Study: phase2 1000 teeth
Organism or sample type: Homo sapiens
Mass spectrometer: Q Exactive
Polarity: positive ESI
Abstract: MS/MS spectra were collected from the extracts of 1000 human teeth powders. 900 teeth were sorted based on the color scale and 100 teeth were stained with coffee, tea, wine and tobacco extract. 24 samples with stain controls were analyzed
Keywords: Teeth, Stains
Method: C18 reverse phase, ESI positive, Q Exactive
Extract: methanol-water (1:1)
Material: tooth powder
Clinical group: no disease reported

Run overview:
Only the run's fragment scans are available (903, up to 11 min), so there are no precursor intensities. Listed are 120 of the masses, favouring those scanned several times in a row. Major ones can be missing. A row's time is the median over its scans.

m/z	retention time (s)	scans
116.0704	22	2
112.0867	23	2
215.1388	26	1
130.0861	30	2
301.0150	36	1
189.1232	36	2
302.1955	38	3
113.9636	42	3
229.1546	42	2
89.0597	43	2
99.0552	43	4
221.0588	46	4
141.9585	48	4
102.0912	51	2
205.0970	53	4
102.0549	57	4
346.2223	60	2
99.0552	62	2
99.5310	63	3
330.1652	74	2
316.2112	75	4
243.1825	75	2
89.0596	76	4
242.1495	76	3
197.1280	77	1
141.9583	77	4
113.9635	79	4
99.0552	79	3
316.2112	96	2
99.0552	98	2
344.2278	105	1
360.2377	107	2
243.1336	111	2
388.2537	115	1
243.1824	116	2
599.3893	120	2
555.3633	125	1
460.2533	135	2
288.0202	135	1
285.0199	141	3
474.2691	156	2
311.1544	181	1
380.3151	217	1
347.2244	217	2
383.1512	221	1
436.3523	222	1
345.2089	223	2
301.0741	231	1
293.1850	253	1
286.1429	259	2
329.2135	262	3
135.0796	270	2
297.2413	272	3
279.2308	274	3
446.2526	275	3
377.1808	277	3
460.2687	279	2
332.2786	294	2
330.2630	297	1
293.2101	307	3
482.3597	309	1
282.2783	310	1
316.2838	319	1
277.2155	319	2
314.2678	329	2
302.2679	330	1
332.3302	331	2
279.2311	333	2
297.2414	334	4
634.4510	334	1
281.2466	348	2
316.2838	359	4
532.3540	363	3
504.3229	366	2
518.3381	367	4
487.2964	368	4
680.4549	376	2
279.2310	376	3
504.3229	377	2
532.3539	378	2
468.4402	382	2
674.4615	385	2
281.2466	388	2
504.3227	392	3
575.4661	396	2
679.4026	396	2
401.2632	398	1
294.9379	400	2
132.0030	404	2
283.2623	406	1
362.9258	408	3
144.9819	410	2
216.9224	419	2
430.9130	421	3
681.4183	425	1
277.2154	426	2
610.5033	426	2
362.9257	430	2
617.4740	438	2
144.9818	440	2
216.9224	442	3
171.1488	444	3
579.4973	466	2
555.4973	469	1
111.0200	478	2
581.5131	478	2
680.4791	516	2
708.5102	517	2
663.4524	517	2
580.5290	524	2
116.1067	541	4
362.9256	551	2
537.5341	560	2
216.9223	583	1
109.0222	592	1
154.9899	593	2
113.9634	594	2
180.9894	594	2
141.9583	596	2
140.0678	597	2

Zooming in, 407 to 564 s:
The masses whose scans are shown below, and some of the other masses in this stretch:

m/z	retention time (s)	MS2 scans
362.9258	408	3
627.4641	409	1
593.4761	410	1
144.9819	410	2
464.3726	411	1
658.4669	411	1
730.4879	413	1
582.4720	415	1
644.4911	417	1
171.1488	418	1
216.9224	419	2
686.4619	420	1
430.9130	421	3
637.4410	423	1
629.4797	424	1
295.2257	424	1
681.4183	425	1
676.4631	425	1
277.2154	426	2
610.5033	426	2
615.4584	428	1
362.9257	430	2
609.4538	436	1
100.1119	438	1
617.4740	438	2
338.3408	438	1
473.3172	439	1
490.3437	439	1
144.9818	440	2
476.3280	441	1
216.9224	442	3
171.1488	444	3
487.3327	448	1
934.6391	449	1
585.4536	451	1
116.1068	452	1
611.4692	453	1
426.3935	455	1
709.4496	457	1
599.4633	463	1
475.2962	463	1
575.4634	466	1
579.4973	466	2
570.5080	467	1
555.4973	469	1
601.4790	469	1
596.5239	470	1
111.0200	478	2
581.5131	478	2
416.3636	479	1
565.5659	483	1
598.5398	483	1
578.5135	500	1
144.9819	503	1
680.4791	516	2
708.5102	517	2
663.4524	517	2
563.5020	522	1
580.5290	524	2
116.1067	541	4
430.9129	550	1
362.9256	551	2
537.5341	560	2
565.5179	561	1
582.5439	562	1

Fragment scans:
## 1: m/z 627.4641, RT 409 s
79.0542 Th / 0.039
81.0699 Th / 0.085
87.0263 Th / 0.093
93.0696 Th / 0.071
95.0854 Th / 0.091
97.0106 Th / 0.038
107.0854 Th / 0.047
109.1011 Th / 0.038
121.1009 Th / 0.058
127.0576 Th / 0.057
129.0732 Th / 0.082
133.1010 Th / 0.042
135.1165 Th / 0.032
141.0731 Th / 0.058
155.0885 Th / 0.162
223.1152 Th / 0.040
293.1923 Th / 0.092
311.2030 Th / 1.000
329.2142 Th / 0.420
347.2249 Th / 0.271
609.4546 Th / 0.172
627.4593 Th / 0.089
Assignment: Ion formula probably C36H67O6S+.
Peak formulas, by exact mass:
81.0699 C6H9+
87.0263 C4H7S+
93.0696 C7H9+
95.0854 C7H11+
107.0854 C8H11+
121.1009 C9H13+
127.0576 C7H11S+
129.0732 C7H13S+
133.1010 C10H13+
141.0731 C8H13S+
155.0885 C9H15S+
223.1152 C13H19OS+
293.1923 C18H29OS+
311.2030 C18H31O2S+
329.2142 C18H33O3S+
347.2249 C18H35O4S+
609.4546 C36H65O5S+ (H2O lost)
627.4593 precursor

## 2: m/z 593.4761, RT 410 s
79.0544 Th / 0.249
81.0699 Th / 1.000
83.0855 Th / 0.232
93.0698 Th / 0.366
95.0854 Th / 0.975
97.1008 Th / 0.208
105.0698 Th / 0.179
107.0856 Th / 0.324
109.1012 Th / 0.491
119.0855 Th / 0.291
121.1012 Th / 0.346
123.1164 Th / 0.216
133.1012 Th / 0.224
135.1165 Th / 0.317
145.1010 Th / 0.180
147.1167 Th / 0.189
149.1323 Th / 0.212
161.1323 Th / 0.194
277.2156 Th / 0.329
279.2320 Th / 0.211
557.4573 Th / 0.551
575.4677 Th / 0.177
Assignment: Ion C36H65O6+, likely [M+H]+ of C36H64O6; structure open.
Peak formulas, by exact mass:
79.0544 C6H7+
81.0699 C6H9+
83.0855 C6H11+
93.0698 C7H9+
95.0854 C7H11+
97.1008 C7H13+
105.0698 C8H9+
107.0856 C8H11+
109.1012 C8H13+
119.0855 C9H11+
121.1012 C9H13+
123.1164 C9H15+
133.1012 C10H13+
135.1165 C10H15+
145.1010 C11H13+
147.1167 C11H15+
149.1323 C11H17+
161.1323 C12H17+
277.2156 C18H29O2+
279.2320 C18H31O2+
557.4573 C36H61O4+ (2 H2O lost)
575.4677 C36H63O5+ (H2O lost)

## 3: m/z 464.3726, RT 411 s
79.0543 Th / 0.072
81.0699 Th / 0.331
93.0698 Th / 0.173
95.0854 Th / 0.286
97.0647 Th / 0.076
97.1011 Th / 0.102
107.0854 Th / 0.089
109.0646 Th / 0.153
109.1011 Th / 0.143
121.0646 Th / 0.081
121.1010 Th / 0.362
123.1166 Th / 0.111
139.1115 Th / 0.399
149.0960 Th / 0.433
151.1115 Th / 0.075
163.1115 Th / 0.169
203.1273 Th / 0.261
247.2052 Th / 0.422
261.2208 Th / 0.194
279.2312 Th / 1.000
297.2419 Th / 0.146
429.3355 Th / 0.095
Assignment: Composition C28H50NO4+; not identified further.
Peak formulas, by exact mass:
79.0543 C6H7+
81.0699 C6H9+
93.0698 C7H9+
95.0854 C7H11+
97.0647 C6H9O+
97.1011 C7H13+
107.0854 C8H11+
109.0646 C7H9O+
109.1011 C8H13+
121.0646 C8H9O+
121.1010 C9H13+
123.1166 C9H15+
139.1115 C9H15O+
149.0960 C10H13O+
151.1115 C10H15O+
163.1115 C11H15O+
203.1273 C10H19O4+
247.2052 C17H27O+
261.2208 C18H29O+
279.2312 C18H31O2+ (C10H19NO2 lost)
297.2419 C18H33O3+ (C10H17NO lost)
429.3355 C28H45O3+ (H2O + NH3 lost)

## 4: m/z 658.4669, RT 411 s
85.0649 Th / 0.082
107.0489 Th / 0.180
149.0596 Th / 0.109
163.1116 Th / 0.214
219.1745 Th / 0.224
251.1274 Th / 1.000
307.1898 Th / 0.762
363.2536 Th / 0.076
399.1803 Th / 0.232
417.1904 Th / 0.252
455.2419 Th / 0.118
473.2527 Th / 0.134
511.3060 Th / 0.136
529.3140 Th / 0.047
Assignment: Ion C39H64NO7+, likely [M+NH4]+ of C39H60O7; structure open. Likely class: Benzene and substituted derivatives.
Candidates for C39H60O7 [M+NH4]+, with the chance of each:
0.16 CC(CO)(COC(=O)CCc1cc(C(C)(C)C)c(O)c(C(C)(C)C)c1)COC(=O)CCc1cc(C(C)(C)C)c(O)c(C(C)(C)C)c1 (in silico)
0.84 not listed
Peak formulas, by exact mass:
85.0649 C5H9O+
107.0489 C7H7O+
149.0596 C9H9O2+
163.1116 C11H15O+
219.1745 C15H23O+
251.1274 C14H19O4+
307.1898 C18H27O4+
363.2536 C22H35O4+
417.1904 C23H29O7+
473.2527 C27H37O7+ (C12H27N lost)
529.3140 C31H45O7+ (C8H19N lost)

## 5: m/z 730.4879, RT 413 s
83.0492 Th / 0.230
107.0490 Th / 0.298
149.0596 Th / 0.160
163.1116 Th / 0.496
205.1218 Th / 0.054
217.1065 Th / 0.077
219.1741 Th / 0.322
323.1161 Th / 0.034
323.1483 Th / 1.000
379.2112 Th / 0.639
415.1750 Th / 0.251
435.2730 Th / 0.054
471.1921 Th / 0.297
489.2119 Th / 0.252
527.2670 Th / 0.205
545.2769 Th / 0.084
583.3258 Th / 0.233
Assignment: Ion C42H68NO9+, likely [M+NH4]+ of C42H64O9; structure open. Likely class: Benzene and substituted derivatives.
Candidates for C42H64O9 [M+NH4]+, with the chance of each:
0.12 CCC(=O)OCC(CO)(COC(=O)CCc1cc(C(C)(C)C)c(O)c(C(C)(C)C)c1)COC(=O)CCc1cc(C(C)(C)C)c(O)c(C(C)(C)C)c1 (in silico)
0.08 CC(C)(C)c1cc(CCC(=O)OCC(CO)(COCC2CO2)COC(=O)CCc2cc(C(C)(C)C)c(O)c(C(C)(C)C)c2)cc(C(C)(C)C)c1O (in silico)
0.80 not listed
Peak formulas, by exact mass:
83.0492 C5H7O+
107.0490 C7H7O+
149.0596 C9H9O2+
163.1116 C11H15O+
205.1218 C13H17O2+
217.1065 C10H17O5+
219.1741 C15H23O+
323.1483 C17H23O6+
379.2112 C21H31O6+
415.1750 C23H27O7+
435.2730 C25H39O6+
489.2119 C26H33O9+

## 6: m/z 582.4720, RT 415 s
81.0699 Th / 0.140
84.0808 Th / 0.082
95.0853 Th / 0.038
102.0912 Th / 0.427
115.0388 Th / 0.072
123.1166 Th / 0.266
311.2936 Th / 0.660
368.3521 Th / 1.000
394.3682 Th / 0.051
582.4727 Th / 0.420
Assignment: Composition C34H64NO6+; not identified further.
Peak formulas, by exact mass:
81.0699 C6H9+
84.0808 C5H10N+
102.0912 C5H12NO+
115.0388 C5H7O3+
123.1166 C9H15+
311.2936 C20H39O2+
368.3521 C23H46NO2+
394.3682 C25H48NO2+ (C9H16O4 lost)
582.4727 precursor

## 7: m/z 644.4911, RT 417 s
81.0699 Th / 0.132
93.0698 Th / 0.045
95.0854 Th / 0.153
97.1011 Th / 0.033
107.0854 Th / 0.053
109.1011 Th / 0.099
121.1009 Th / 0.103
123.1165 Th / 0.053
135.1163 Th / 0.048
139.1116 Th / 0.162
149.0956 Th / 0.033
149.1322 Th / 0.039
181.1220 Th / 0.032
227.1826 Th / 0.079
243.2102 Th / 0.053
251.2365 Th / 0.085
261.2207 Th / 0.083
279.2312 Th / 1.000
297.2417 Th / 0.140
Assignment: Low-mass fragments fit 139.1116 C9H15O+, 123.1165 C9H15+, 121.1009 C9H13+, 109.1011 C8H13+, 107.0854 C8H11+, 95.0854 C7H11+, 81.0699 C6H9+. Ranked ion formulas (unconfirmed): C36H70NO6S+ 0.09.

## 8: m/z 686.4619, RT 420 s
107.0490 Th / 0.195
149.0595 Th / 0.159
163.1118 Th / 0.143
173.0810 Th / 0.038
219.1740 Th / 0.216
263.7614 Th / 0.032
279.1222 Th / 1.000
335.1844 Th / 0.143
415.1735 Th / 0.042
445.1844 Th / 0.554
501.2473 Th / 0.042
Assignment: Ion C40H64NO8+, likely [M+NH4]+ of C40H60O8; structure open. Likely class: Benzene and substituted derivatives.
Candidates for C40H60O8 [M+NH4]+, with the chance of each:
0.19 CC(C)(C)c1cc(CCC(=O)OCC2(COC(=O)CCc3cc(C(C)(C)C)c(O)c(C(C)(C)C)c3)COCOC2)cc(C(C)(C)C)c1O (in silico)
0.05 CC(COC=O)(COC(=O)CCc1cc(C(C)(C)C)c(O)c(C(C)(C)C)c1)COC(=O)CCc1cc(C(C)(C)C)c(O)c(C(C)(C)C)c1
0.76 not listed
Peak formulas, by exact mass:
107.0490 C7H7O+
149.0595 C9H9O2+
163.1118 C11H15O+
219.1740 C15H23O+
279.1222 C15H19O5+
335.1844 C19H27O5+
415.1735 C23H27O7+
445.1844 C24H29O8+
501.2473 C28H37O8+ (C12H27N lost)

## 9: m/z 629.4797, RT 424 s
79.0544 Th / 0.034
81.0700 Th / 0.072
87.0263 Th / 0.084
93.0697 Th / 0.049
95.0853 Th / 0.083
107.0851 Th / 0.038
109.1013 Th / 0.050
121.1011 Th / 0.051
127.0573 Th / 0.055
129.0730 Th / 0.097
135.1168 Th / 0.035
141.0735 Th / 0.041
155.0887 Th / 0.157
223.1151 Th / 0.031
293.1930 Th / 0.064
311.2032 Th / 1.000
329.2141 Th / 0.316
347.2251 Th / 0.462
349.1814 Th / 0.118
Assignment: Low-mass fragments fit 121.1011 C9H13+, 109.1013 C8H13+, 95.0853 C7H11+, 81.0700 C6H9+. Ranked ion formulas (unconfirmed): C36H69O6S+ 0.16.

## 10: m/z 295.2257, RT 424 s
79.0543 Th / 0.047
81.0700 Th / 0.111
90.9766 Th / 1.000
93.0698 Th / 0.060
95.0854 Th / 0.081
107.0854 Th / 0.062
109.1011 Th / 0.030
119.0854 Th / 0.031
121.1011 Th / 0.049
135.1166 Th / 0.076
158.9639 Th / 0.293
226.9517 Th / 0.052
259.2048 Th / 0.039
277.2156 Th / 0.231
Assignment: Ion C18H31O3+, likely [M+H]+ of C18H30O3; structure open. Some main peaks are unassigned, so the spectrum may be mixed.

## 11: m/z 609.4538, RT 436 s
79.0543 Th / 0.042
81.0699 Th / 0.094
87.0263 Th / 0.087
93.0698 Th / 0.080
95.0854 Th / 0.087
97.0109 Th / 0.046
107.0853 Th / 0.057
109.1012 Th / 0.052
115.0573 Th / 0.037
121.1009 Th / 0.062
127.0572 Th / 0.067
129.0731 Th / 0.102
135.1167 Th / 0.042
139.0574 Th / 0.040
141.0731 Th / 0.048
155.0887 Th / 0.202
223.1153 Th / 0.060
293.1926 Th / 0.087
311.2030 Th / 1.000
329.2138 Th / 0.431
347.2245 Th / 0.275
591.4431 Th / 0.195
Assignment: Neutral losses: H2O to 591.4431. Low-mass fragments fit 121.1009 C9H13+, 109.1012 C8H13+, 107.0853 C8H11+, 95.0854 C7H11+, 93.0698 C7H9+, 81.0699 C6H9+. Ranked ion formulas (unconfirmed): C36H65O5S+ 0.33.

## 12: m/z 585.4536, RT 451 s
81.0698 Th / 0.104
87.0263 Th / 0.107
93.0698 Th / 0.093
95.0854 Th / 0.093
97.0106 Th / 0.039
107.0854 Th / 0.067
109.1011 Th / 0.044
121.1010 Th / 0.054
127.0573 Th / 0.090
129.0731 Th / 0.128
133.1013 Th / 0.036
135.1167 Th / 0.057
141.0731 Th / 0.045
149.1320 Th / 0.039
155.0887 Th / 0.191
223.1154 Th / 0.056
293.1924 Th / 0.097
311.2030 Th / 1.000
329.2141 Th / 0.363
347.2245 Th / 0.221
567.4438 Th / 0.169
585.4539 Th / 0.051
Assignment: Neutral losses: H2O to 567.4438. Ranked ion formulas (unconfirmed): C34H65O5S+ 0.63. Under C34H65O5S+: fragment formulas: 567.4438 C34H63O4S+, 347.2245 C18H35O4S+, 329.2141 C18H33O3S+, 311.2030 C18H31O2S+, 293.1924 C18H29OS+, 223.1154 C13H19OS+, 155.0887 C9H15S+, 141.0731 C8H13S+, 135.1167 C10H15+, 129.0731 C7H13S+, 127.0573 C7H11S+, 121.1010 C9H13+, 109.1011 C8H13+, 107.0854 C8H11+, 95.0854 C7H11+, 93.0698 C7H9+, 87.0263 C4H7S+, 81.0698 C6H9+.

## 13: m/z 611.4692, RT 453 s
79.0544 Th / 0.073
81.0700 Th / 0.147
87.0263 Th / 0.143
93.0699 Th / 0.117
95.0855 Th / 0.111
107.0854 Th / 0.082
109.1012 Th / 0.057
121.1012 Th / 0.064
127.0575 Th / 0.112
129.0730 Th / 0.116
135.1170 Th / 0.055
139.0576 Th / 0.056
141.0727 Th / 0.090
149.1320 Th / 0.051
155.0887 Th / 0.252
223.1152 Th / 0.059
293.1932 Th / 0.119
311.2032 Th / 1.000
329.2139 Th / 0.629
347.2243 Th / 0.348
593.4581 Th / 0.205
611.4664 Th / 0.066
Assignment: Neutral losses: H2O to 593.4581. Ranked ion formulas (unconfirmed): C36H67O5S+ 0.59. Under C36H67O5S+: peaks explained: 593.4581 C36H65O4S+, 347.2243 C18H35O4S+, 329.2139 C18H33O3S+, 311.2032 C18H31O2S+, 293.1932 C18H29OS+, 223.1152 C13H19OS+, 155.0887 C9H15S+, 149.1320 C11H17+, 141.0727 C8H13S+, 139.0576 C8H11S+, 135.1170 C10H15+, 129.0730 C7H13S+, 127.0575 C7H11S+, 121.1012 C9H13+, 109.1012 C8H13+, 107.0854 C8H11+, 95.0855 C7H11+, 93.0699 C7H9+, 87.0263 C4H7S+, 81.0700 C6H9+, 79.0544 C6H7+.

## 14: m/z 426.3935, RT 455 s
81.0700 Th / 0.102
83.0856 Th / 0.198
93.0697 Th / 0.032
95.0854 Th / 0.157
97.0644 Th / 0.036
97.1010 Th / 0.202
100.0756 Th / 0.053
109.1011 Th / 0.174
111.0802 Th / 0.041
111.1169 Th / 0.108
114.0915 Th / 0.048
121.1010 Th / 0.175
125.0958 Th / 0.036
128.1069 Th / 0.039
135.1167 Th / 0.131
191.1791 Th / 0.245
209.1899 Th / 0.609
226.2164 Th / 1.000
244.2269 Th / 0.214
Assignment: Ion C26H52NO3+, likely [M+H]+ of C26H51NO3; structure open. Likely class: Fatty Acyls.
Candidates for C26H51NO3 [M+H]+, with the chance of each:
0.43 [(3R)-1-amino-1-oxotetradecan-3-yl] dodecanoate, CCCCCCCCCCCC(=O)OC(CCCCCCCCCCC)CC(N)=O
0.57 not listed
Peak formulas, by exact mass:
81.0700 C6H9+
83.0856 C6H11+
95.0854 C7H11+
97.1010 C7H13+
100.0756 C5H10NO+
109.1011 C8H13+
111.0802 C7H11O+
111.1169 C8H15+
114.0915 C6H12NO+
121.1010 C9H13+
135.1167 C10H15+
191.1791 C14H23+
209.1899 C14H25O+
226.2164 C14H28NO+
244.2269 C14H30NO2+ (C12H22O lost)

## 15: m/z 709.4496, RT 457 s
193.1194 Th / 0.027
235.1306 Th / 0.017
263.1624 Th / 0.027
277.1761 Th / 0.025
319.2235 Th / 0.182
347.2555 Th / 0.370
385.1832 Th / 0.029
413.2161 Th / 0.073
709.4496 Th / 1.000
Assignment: Ranked ion formulas (unconfirmed): C37H66NaO11+ 0.20.

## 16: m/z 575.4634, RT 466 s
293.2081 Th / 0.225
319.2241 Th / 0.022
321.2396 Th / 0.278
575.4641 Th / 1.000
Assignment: Ion formula probably C34H64NaO5+.
Peak formulas, by exact mass:
293.2081 C16H30NaO3+
319.2241 C18H32NaO3+
321.2396 C18H34NaO3+
575.4641 precursor

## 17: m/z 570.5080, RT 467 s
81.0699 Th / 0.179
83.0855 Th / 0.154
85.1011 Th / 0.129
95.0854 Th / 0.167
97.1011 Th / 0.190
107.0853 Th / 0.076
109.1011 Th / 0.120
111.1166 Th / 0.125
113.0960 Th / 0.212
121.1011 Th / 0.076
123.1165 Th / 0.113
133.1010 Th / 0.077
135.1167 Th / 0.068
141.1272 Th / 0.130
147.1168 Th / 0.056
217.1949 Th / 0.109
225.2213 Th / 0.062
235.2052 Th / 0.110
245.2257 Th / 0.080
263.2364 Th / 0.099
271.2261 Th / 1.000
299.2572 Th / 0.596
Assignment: Ion C34H68NO5+, likely [M+NH4]+ of C34H64O5; structure open. Likely class: Glycerolipids.
Peak formulas, by exact mass:
81.0699 C6H9+
83.0855 C6H11+
85.1011 C6H13+
95.0854 C7H11+
97.1011 C7H13+
107.0853 C8H11+
109.1011 C8H13+
111.1166 C8H15+
113.0960 C7H13O+
121.1011 C9H13+
123.1165 C9H15+
133.1010 C10H13+
135.1167 C10H15+
141.1272 C9H17O+
147.1168 C11H15+
217.1949 C16H25+
225.2213 C15H29O+
235.2052 C16H27O+
245.2257 C18H29+
263.2364 C18H31O+
271.2261 C16H31O3+
299.2572 C18H35O3+

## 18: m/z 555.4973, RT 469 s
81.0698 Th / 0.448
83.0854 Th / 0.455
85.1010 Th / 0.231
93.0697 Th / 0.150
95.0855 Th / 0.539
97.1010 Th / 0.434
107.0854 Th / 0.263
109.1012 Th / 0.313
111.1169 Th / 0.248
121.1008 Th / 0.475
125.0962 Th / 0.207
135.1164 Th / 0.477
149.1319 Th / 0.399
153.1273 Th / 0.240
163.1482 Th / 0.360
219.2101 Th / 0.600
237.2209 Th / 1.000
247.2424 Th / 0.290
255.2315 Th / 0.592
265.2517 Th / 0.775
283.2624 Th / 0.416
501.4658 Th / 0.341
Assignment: Ion C34H67O5+, likely [M+H]+ of C34H66O5; structure open. Likely class: Fatty Acyls.
Peak formulas, by exact mass:
81.0698 C6H9+
83.0854 C6H11+
85.1010 C6H13+
93.0697 C7H9+
95.0855 C7H11+
97.1010 C7H13+
107.0854 C8H11+
109.1012 C8H13+
111.1169 C8H15+
121.1008 C9H13+
125.0962 C8H13O+
135.1164 C10H15+
149.1319 C11H17+
153.1273 C10H17O+
163.1482 C12H19+
219.2101 C16H27+
237.2209 C16H29O+
247.2424 C18H31+
255.2315 C16H31O2+
265.2517 C18H33O+
283.2624 C18H35O2+
501.4658 C34H61O2+ (3 H2O lost)

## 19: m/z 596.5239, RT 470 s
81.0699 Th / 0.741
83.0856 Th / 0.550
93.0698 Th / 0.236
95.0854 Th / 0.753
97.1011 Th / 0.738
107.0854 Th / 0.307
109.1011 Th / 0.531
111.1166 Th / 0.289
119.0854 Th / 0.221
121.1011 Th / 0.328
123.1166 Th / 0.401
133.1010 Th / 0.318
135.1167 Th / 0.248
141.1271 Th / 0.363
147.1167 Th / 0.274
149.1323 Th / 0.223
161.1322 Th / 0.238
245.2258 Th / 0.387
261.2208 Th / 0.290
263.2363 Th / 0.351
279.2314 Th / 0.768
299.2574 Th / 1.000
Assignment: Ion C36H70NO5+, likely [M+NH4]+ of C36H66O5; structure open.
Candidates for C36H66O5 [M+NH4]+, with the chance of each:
0.08 CCCCCC=CCC(CCCCCCCCC(=O)O)OC(CC=CCCCCC)CCCCCCCCC(=O)O
0.06 CCCCCCC(O)CC=CCCCCCCCC(=O)OC(CC=CCCCCCCCC(=O)O)CCCCCC
0.03 13-[(Z)-13-hydroxyoctadec-9-enoyl]oxyoctadec-9-enoic acid, CCCCCC(O)CCC=CCCCCCCCC(=O)OC(CCC=CCCCCCCCC(=O)O)CCCCC
0.83 not listed
Peak formulas, by exact mass:
81.0699 C6H9+
83.0856 C6H11+
93.0698 C7H9+
95.0854 C7H11+
97.1011 C7H13+
107.0854 C8H11+
109.1011 C8H13+
111.1166 C8H15+
119.0854 C9H11+
121.1011 C9H13+
123.1166 C9H15+
133.1010 C10H13+
135.1167 C10H15+
141.1271 C9H17O+
147.1167 C11H15+
149.1323 C11H17+
161.1322 C12H17+
245.2258 C18H29+
261.2208 C18H29O+
263.2363 C18H31O+
279.2314 C18H31O2+
299.2574 C18H35O3+

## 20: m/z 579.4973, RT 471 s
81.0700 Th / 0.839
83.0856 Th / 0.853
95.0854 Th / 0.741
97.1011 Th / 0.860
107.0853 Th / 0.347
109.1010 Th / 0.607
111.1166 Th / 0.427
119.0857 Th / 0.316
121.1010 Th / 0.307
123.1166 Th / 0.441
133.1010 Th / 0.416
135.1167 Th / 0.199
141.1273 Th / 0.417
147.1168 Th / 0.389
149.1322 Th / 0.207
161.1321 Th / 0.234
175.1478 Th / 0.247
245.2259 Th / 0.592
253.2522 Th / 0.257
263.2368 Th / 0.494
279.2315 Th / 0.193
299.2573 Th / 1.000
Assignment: Comes out with scan 19, and together they fit one molecule, C36H66O5, as [M+NH4]+ there and [M+H]+ here. So this ion is probably C36H67O5+.
Peak formulas, by exact mass:
81.0700 C6H9+
83.0856 C6H11+
95.0854 C7H11+
97.1011 C7H13+
107.0853 C8H11+
109.1010 C8H13+
111.1166 C8H15+
119.0857 C9H11+
121.1010 C9H13+
123.1166 C9H15+
133.1010 C10H13+
135.1167 C10H15+
141.1273 C9H17O+
147.1168 C11H15+
149.1322 C11H17+
161.1321 C12H17+
175.1478 C13H19+
245.2259 C18H29+
253.2522 C17H33O+
263.2368 C18H31O+
279.2315 C18H31O2+
299.2573 C18H35O3+

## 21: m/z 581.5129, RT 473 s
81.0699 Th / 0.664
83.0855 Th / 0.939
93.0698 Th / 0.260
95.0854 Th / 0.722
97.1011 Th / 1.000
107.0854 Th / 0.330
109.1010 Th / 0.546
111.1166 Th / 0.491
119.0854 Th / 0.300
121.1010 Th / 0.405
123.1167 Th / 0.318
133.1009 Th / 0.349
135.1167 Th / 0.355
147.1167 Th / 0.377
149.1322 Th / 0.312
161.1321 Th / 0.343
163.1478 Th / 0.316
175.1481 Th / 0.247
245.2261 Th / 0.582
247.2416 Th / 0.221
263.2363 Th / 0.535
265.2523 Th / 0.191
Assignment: Ion formula probably C36H69O5+.
Peak formulas, by exact mass:
81.0699 C6H9+
83.0855 C6H11+
93.0698 C7H9+
95.0854 C7H11+
97.1011 C7H13+
107.0854 C8H11+
109.1010 C8H13+
111.1166 C8H15+
119.0854 C9H11+
121.1010 C9H13+
123.1167 C9H15+
133.1009 C10H13+
135.1167 C10H15+
147.1167 C11H15+
149.1322 C11H17+
161.1321 C12H17+
163.1478 C12H19+
175.1481 C13H19+
245.2261 C18H29+
247.2416 C18H31+
263.2363 C18H31O+
265.2523 C18H33O+

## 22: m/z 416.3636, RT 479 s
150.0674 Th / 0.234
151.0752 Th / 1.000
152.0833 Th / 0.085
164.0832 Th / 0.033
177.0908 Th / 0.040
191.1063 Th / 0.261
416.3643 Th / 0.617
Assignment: Ranked ion formulas (unconfirmed): C24H51NO2P+ 0.17.

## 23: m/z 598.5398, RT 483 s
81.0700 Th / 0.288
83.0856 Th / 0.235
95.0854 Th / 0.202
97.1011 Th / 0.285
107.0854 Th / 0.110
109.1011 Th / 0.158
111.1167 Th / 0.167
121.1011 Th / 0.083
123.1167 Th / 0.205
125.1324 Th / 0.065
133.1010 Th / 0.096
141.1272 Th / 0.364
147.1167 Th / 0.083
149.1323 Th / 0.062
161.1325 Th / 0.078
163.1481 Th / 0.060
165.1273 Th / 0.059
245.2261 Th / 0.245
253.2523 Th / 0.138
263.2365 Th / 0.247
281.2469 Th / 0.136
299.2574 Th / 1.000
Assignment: Ion C36H72NO5+, likely [M+NH4]+ of C36H68O5; structure open.
Peak formulas, by exact mass:
81.0700 C6H9+
83.0856 C6H11+
95.0854 C7H11+
97.1011 C7H13+
107.0854 C8H11+
109.1011 C8H13+
111.1167 C8H15+
121.1011 C9H13+
123.1167 C9H15+
125.1324 C9H17+
133.1010 C10H13+
141.1272 C9H17O+
147.1167 C11H15+
149.1323 C11H17+
161.1325 C12H17+
163.1481 C12H19+
165.1273 C11H17O+
245.2261 C18H29+
253.2523 C17H33O+
263.2365 C18H31O+
281.2469 C18H33O2+
299.2574 C18H35O3+

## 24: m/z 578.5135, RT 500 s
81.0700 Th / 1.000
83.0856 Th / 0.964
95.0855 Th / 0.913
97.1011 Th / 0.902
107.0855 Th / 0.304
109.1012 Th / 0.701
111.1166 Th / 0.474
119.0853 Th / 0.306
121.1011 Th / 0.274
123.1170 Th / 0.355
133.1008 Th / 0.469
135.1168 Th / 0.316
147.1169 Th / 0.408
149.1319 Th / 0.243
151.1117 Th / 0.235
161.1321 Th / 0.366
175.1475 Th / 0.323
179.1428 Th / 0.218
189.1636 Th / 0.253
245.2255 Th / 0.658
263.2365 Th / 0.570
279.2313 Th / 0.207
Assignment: Ion formula probably C36H68NO4+.
Candidates for C36H64O4 [M+NH4]+, with the chance of each:
0.11 12-[(9Z,12Z)-octadeca-9,12-dienoyl]oxyoctadec-9-enoic acid, CCCCCC=CCC=CCCCCCCCC(=O)OC(CC=CCCCCCCCC(=O)O)CCCCCC
0.06 CCCCCC=CCC=CCCCCCCCC(=O)OC(=O)CCCCCCCC=CCC(O)CCCCCC
0.03 FAHFA 36:3, CCCCCC=CCC=CCCCCCCCC(=O)OC(C=CCCCCCCCC)CCCCCCC(=O)O
0.80 not listed
Peak formulas, by exact mass:
81.0700 C6H9+
83.0856 C6H11+
95.0855 C7H11+
97.1011 C7H13+
107.0855 C8H11+
109.1012 C8H13+
111.1166 C8H15+
119.0853 C9H11+
121.1011 C9H13+
123.1170 C9H15+
133.1008 C10H13+
135.1168 C10H15+
147.1169 C11H15+
149.1319 C11H17+
151.1117 C10H15O+
161.1321 C12H17+
175.1475 C13H19+
179.1428 C12H19O+
189.1636 C14H21+
245.2255 C18H29+
263.2365 C18H31O+
279.2313 C18H31O2+

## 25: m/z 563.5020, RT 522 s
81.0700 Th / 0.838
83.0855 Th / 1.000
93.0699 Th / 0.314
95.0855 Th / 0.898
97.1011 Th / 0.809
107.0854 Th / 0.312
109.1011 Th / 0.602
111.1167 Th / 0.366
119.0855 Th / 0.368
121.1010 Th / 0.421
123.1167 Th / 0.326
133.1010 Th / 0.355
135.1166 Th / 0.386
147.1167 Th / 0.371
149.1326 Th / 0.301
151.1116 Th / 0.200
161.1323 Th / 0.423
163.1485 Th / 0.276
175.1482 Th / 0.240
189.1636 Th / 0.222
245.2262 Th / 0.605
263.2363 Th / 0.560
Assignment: Ion formula probably C36H67O4+.
Peak formulas, by exact mass:
81.0700 C6H9+
83.0855 C6H11+
93.0699 C7H9+
95.0855 C7H11+
97.1011 C7H13+
107.0854 C8H11+
109.1011 C8H13+
111.1167 C8H15+
119.0855 C9H11+
121.1010 C9H13+
123.1167 C9H15+
133.1010 C10H13+
135.1166 C10H15+
147.1167 C11H15+
149.1326 C11H17+
151.1116 C10H15O+
161.1323 C12H17+
163.1485 C12H19+
175.1482 C13H19+
189.1636 C14H21+
245.2262 C18H29+
263.2363 C18H31O+

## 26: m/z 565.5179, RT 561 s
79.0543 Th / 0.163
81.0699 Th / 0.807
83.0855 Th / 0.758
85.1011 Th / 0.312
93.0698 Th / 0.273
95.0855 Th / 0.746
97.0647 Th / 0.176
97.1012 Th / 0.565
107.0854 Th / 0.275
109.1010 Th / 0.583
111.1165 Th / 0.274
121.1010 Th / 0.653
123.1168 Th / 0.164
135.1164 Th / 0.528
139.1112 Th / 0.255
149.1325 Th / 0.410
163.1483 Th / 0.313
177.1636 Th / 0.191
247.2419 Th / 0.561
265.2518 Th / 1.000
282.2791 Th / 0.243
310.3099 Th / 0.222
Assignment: Composition C36H69O4+; not identified further.
Peak formulas, by exact mass:
79.0543 C6H7+
81.0699 C6H9+
83.0855 C6H11+
85.1011 C6H13+
93.0698 C7H9+
95.0855 C7H11+
97.0647 C6H9O+
97.1012 C7H13+
107.0854 C8H11+
109.1010 C8H13+
111.1165 C8H15+
121.1010 C9H13+
123.1168 C9H15+
135.1164 C10H15+
139.1112 C9H15O+
149.1325 C11H17+
163.1483 C12H19+
177.1636 C13H21+
247.2419 C18H31+
265.2518 C18H33O+

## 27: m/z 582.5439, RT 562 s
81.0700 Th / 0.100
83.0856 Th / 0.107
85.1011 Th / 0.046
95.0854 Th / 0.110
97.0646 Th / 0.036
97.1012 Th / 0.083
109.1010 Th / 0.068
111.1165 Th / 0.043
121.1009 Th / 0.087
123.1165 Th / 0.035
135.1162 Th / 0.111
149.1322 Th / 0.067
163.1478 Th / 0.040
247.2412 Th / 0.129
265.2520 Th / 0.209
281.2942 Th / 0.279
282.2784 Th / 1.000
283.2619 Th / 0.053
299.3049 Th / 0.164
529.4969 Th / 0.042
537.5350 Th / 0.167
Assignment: Composition C36H72NO4+; not identified further. Likely class: Fatty Acyls.
Peak formulas, by exact mass:
81.0700 C6H9+
83.0856 C6H11+
85.1011 C6H13+
95.0854 C7H11+
97.1012 C7H13+
109.1010 C8H13+
111.1165 C8H15+
121.1009 C9H13+
135.1162 C10H15+
149.1322 C11H17+
247.2412 C18H31+
265.2520 C18H33O+
282.2784 C18H36NO+
283.2619 C18H35O2+
529.4969 C36H65O2+ (2 H2O + NH3 lost)

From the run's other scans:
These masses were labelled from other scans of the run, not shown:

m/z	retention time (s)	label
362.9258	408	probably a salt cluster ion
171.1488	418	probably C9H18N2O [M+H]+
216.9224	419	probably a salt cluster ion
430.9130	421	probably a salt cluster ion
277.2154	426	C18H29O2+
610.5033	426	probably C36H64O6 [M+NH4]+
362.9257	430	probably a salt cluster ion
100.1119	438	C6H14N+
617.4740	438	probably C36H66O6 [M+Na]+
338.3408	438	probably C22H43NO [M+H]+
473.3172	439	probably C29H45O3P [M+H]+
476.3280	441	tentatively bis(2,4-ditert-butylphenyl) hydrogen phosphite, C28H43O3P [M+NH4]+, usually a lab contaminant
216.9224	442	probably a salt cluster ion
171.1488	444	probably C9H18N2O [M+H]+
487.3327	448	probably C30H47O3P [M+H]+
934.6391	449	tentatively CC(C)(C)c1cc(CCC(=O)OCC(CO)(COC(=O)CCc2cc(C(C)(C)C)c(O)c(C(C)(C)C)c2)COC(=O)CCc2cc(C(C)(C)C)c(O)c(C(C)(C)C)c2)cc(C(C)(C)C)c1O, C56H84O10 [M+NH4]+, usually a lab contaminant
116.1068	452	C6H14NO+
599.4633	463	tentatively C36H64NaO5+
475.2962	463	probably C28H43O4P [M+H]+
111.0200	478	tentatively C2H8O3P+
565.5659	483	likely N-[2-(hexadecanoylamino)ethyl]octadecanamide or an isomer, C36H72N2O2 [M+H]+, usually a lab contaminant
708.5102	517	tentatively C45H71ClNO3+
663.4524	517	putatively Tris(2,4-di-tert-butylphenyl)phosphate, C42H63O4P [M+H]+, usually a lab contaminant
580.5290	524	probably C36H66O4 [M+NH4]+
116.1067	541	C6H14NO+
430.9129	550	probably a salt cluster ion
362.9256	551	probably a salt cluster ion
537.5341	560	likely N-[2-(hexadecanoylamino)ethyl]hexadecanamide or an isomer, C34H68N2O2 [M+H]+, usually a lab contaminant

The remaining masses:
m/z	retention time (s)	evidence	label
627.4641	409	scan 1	tentatively C36H67O6S+
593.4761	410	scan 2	probably C36H64O6 [M+H]+
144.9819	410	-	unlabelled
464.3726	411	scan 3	C28H50NO4+
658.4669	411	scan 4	probably C39H60O7 [M+NH4]+
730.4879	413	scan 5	probably C42H64O9 [M+NH4]+
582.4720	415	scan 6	C34H64NO6+
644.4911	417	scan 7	unlabelled
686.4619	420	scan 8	probably C40H60O8 [M+NH4]+
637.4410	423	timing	probably [M+2Na-H]+ of the molecule that gives 610.5033 (C36H64O6)
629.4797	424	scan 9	unlabelled
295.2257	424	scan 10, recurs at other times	probably C18H30O3 [M+H]+ (the spectrum may be mixed) (perhaps background, or a peak's tail)
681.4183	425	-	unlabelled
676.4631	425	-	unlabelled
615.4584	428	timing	probably [M+Na]+ of the molecule that gives 610.5033 (C36H64O6)
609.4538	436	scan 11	unlabelled
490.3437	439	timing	probably [M+NH4]+ of the molecule that gives 473.3172 (C29H45O3P)
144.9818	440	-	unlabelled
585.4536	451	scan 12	unlabelled
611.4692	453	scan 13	unlabelled
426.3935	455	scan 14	probably C26H51NO3 [M+H]+
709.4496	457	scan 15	unlabelled
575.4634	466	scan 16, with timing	probably [M+Na]+ of the molecule that gives 570.5080 (C34H64O5)
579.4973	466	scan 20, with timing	probably [M+H]+ of the molecule that gives 596.5239 (C36H66O5)
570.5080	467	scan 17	probably C34H64O5 [M+NH4]+
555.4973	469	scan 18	probably C34H66O5 [M+H]+
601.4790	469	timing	probably [M+Na]+ of the molecule that gives 596.5239 (C36H66O5)
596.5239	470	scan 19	probably C36H66O5 [M+NH4]+
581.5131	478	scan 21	tentatively C36H69O5+
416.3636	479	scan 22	unlabelled
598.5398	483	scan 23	probably C36H68O5 [M+NH4]+
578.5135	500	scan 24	tentatively C36H68NO4+
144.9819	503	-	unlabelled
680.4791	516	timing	probably [M+NH4]+ of the molecule that gives 663.4524 (putatively Tris(2,4-di-tert-butylphenyl)phosphate), usually a lab contaminant
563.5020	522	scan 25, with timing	probably [M+H]+ of the molecule that gives 580.5290 (C36H66O4)
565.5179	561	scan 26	C36H69O4+
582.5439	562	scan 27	C36H72NO4+

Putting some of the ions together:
- At 426 s, 3 masses probably come from one molecule, C36H64O6: 610.5033 [M+NH4]+, 615.4584 [M+Na]+ and 637.4410 [M+2Na-H]+.
- At 439 s, 2 masses probably come from one molecule, C29H45O3P: 473.3172 [M+H]+ and 490.3437 [M+NH4]+.
- At 467 s, 2 masses probably come from one molecule, C34H64O5: 570.5080 [M+NH4]+ and 575.4634 [M+Na]+.
- At 470 s, 3 masses probably come from one molecule, C36H66O5: 596.5239 [M+NH4]+, 579.4973 [M+H]+ and 601.4790 [M+Na]+.
- At 517 s, 2 masses probably come from one molecule, putatively Tris(2,4-di-tert-butylphenyl)phosphate (C42H63O4P), usually a lab contaminant: 663.4524 [M+H]+ and 680.4791 [M+NH4]+.
- At 524 s, 2 masses probably come from one molecule, C36H66O4: 580.5290 [M+NH4]+ and 563.5020 [M+H]+.